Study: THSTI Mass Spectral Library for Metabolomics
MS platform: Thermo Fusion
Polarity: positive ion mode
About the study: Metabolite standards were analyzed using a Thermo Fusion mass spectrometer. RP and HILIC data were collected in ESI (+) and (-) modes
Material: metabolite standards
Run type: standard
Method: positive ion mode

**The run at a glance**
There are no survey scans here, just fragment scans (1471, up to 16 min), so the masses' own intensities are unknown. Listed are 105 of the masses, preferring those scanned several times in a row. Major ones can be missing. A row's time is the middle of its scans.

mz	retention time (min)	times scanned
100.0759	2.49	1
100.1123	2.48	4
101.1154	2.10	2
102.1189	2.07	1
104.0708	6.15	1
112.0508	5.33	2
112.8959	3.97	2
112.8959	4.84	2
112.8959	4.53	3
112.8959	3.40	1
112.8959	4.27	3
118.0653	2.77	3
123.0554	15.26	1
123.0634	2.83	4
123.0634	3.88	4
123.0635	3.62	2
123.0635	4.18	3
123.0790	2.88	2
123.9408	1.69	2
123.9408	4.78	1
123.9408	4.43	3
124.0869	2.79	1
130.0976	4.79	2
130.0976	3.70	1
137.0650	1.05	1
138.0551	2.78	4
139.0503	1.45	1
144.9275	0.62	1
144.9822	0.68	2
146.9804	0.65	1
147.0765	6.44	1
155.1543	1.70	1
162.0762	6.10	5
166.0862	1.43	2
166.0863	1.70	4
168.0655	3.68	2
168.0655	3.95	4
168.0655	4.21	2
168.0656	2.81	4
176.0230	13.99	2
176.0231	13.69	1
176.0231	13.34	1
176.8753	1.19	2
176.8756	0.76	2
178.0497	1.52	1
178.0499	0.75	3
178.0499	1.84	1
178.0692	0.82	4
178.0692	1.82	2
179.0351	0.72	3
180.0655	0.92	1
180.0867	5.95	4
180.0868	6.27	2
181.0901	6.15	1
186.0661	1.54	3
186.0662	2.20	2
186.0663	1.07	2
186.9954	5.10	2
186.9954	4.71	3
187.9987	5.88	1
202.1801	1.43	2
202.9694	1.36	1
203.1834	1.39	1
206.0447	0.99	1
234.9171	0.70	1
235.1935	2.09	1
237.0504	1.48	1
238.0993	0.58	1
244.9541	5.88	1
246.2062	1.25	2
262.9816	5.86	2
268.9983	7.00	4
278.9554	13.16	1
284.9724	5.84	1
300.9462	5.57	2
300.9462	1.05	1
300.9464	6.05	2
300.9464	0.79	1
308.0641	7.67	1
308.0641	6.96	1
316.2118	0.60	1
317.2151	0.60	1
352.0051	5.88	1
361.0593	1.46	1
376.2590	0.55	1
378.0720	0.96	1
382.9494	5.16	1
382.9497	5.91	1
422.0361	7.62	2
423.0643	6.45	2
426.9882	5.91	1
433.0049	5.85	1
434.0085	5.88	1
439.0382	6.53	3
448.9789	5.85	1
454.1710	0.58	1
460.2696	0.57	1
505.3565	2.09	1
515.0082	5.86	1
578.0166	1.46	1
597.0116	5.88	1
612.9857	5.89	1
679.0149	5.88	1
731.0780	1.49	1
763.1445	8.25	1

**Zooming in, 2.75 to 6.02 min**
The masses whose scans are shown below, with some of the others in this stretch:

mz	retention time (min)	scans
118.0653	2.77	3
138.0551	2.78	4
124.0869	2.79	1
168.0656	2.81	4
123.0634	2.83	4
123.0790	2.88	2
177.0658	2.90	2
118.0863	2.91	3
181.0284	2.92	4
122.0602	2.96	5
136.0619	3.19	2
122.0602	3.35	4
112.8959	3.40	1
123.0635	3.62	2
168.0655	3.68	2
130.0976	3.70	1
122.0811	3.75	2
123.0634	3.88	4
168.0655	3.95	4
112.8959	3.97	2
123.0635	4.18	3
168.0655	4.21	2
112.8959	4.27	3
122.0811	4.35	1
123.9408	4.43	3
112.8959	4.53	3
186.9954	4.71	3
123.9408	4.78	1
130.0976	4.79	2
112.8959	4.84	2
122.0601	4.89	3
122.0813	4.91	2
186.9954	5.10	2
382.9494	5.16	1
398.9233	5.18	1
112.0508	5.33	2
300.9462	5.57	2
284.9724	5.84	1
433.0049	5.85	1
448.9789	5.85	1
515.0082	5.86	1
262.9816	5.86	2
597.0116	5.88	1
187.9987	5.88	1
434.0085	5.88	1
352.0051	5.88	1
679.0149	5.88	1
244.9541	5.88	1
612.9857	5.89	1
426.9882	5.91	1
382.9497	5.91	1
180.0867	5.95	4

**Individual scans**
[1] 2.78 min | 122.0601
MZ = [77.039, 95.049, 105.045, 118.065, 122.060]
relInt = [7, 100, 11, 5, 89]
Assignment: Ion formula C7H8NO+; adduct and structure open. Confidence 1.00.

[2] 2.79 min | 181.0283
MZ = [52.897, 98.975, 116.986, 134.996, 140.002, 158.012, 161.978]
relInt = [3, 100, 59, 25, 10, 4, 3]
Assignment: Reads as calcium adduct ion (CaC6H9N2O2+). Confidence 0.89.

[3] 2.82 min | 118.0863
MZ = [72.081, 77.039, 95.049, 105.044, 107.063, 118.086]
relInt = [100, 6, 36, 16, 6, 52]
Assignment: Ion formula C5H12NO2+; adduct and structure open. Confidence 1.00.

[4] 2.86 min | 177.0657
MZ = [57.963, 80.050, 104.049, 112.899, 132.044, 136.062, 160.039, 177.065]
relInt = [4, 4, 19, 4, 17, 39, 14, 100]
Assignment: Losses from the precursor: NH3 to 160.039, CH3NO to 132.044. Ion formula C9H9N2O2+; adduct and structure open. Confidence 0.99.

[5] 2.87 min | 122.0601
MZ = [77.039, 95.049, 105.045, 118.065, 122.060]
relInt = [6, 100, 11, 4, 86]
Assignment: Assigned product ions: 95.049 C6H7O+, 77.039 C6H5+. Ion formula C7H8NO+; adduct and structure open. Confidence 1.00.

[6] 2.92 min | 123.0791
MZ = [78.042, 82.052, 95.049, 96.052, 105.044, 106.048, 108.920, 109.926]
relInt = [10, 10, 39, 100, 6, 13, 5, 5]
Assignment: Small ions: 95.049 C6H7O+. Formula: undetermined. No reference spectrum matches.

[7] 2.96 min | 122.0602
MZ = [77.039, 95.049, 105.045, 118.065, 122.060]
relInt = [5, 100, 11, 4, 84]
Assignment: Ion formula C7H8NO+; adduct and structure open. Confidence 1.00.

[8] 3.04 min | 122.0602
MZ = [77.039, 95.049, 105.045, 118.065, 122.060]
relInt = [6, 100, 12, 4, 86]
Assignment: Ion formula C7H8NO+; adduct and structure open. Confidence 1.00.

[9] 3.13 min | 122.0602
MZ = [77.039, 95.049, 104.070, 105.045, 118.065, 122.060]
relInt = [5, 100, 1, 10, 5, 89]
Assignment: Ion formula C7H8NO+; adduct and structure open. Confidence 1.00.

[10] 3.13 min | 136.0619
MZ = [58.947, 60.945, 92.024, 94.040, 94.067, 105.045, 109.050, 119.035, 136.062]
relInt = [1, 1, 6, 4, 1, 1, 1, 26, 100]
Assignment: Ion formula C5H6N5+; adduct and structure open. Confidence 1.00.

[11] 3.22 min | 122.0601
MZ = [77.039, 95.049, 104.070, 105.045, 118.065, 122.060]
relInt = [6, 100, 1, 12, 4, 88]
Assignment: Ion formula C7H8NO+; adduct and structure open. Confidence 1.00.

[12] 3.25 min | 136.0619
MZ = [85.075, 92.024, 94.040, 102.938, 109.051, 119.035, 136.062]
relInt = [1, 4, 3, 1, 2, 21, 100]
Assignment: Ion formula C5H6N5+; adduct and structure open. Confidence 1.00.

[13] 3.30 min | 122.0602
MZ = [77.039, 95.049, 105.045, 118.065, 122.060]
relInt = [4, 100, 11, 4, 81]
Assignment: Ion formula C7H8NO+; adduct and structure open. Confidence 1.00.

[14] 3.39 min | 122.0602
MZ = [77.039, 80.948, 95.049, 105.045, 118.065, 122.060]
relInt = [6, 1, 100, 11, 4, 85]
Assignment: Ion formula C7H8NO+; adduct and structure open. Confidence 1.00.

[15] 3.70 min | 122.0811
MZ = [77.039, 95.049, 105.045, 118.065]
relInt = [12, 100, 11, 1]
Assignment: Tentative composition C4H12NO3+. Much of the strong signal is not assigned to this ion.

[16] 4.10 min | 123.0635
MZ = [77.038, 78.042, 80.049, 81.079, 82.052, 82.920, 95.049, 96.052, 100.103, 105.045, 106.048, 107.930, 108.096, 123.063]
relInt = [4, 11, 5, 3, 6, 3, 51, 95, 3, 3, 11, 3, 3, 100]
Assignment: Losses from the precursor: HCN to 96.052, CH3NO to 78.042. Ion formula C7H8NO+; adduct and structure open. What was isolated is the M+1 isotope of that ion.

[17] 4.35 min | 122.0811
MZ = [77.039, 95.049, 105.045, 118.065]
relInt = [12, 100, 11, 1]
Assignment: Tentative composition C4H12NO3+. Much of the strong signal is not assigned to this ion.

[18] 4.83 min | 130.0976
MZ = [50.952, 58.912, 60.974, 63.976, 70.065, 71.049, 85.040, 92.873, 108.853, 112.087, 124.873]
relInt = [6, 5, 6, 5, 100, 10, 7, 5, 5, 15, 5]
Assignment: Losses from the precursor: H2O to 112.087. Ion C5H12N3O+, likely [M+H]+ of C5H11N3O; structure open. Confidence 0.85.
Possible structures for C5H11N3O [M+H]+ (probability): 4-guanidinobutanal, N=C(N)NCCCC=O: 24%; 2-hydroxypyrrolidine-1-carboximidamide, N=C(N)N1CCCC1O: 15%; none of these: 61%

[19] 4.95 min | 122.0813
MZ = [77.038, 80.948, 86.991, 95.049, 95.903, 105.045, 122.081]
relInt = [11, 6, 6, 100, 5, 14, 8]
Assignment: Tentative composition C4H12NO3+. Much of the strong signal is not assigned to this ion.

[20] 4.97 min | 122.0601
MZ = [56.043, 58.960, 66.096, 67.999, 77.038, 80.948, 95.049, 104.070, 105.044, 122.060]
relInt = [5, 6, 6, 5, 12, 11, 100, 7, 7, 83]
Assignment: Losses from the precursor: HCN to 95.049, CH3NO to 77.038. Tentative composition C7H8NO+. May be an in-source fragment. Confidence 0.89.

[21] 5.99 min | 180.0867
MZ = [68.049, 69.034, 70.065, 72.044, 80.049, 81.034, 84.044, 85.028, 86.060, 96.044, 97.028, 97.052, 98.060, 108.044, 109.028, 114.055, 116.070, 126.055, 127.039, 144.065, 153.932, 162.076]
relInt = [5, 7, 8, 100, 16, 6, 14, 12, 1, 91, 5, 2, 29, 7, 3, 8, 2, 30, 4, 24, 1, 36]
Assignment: Ion C6H14NO5+, likely [M+H]+ of C6H13NO5; structure open. Confidence 0.99.
Possible structures for C6H13NO5 [M+H]+ (probability): 3-amino-5-(hydroxymethyl)oxane-2,4,6-triol, NC1C(O)OC(O)C(CO)C1O: 8%; Glucosamine, NC1C(O)OC(CO)C(O)C1O: 8%; 2-amino-3,4,5,6-tetrahydroxyhexanal, NC(C=O)C(O)C(O)C(O)CO: 6%; none of these: 78%

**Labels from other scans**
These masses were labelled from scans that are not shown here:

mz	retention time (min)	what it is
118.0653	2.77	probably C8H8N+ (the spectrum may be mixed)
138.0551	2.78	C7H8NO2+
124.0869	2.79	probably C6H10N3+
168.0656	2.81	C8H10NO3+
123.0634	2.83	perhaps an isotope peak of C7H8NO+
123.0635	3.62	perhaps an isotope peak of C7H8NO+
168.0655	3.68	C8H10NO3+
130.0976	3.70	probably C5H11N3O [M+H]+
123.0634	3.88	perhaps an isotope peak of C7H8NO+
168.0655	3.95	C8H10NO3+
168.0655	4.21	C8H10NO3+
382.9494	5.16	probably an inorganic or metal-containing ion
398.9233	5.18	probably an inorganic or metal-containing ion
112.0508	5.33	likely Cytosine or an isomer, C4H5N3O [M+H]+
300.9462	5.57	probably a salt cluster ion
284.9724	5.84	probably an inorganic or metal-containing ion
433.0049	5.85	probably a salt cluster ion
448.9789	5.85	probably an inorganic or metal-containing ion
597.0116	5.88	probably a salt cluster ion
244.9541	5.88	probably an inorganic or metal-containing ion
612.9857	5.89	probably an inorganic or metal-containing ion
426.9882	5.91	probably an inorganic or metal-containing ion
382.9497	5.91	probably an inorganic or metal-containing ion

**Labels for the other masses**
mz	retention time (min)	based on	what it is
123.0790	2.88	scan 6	unassigned
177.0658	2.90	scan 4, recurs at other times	C9H9N2O2+ (perhaps background, or a peak's tail)
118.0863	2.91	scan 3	C5H12NO2+
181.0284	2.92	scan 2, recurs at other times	probably a calcium adduct ion (perhaps background, or a peak's tail)
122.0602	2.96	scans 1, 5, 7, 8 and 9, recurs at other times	C7H8NO+ (perhaps background, or a peak's tail)
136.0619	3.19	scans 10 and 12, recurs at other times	C5H6N5+ (perhaps background, or a peak's tail)
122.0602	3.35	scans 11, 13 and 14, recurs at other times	C7H8NO+ (perhaps background, or a peak's tail)
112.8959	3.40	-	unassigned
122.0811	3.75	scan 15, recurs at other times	tentatively C4H12NO3+ (the spectrum may be mixed) (perhaps background, or a peak's tail)
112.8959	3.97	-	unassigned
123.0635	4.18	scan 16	perhaps an isotope peak of C7H8NO+
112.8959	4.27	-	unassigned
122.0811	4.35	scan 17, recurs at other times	tentatively C4H12NO3+ (the spectrum may be mixed) (perhaps background, or a peak's tail)
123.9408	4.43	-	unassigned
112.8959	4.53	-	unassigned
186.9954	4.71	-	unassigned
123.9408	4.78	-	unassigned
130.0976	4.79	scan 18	probably C5H11N3O [M+H]+
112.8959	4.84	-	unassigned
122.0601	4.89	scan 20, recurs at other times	tentatively C7H8NO+ (perhaps background, or a peak's tail)
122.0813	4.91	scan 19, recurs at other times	tentatively C4H12NO3+ (the spectrum may be mixed) (perhaps background, or a peak's tail)
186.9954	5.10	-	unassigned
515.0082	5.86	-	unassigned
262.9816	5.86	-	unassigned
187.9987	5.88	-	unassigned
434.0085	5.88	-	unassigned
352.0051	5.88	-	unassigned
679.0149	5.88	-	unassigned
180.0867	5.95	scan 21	probably C6H13NO5 [M+H]+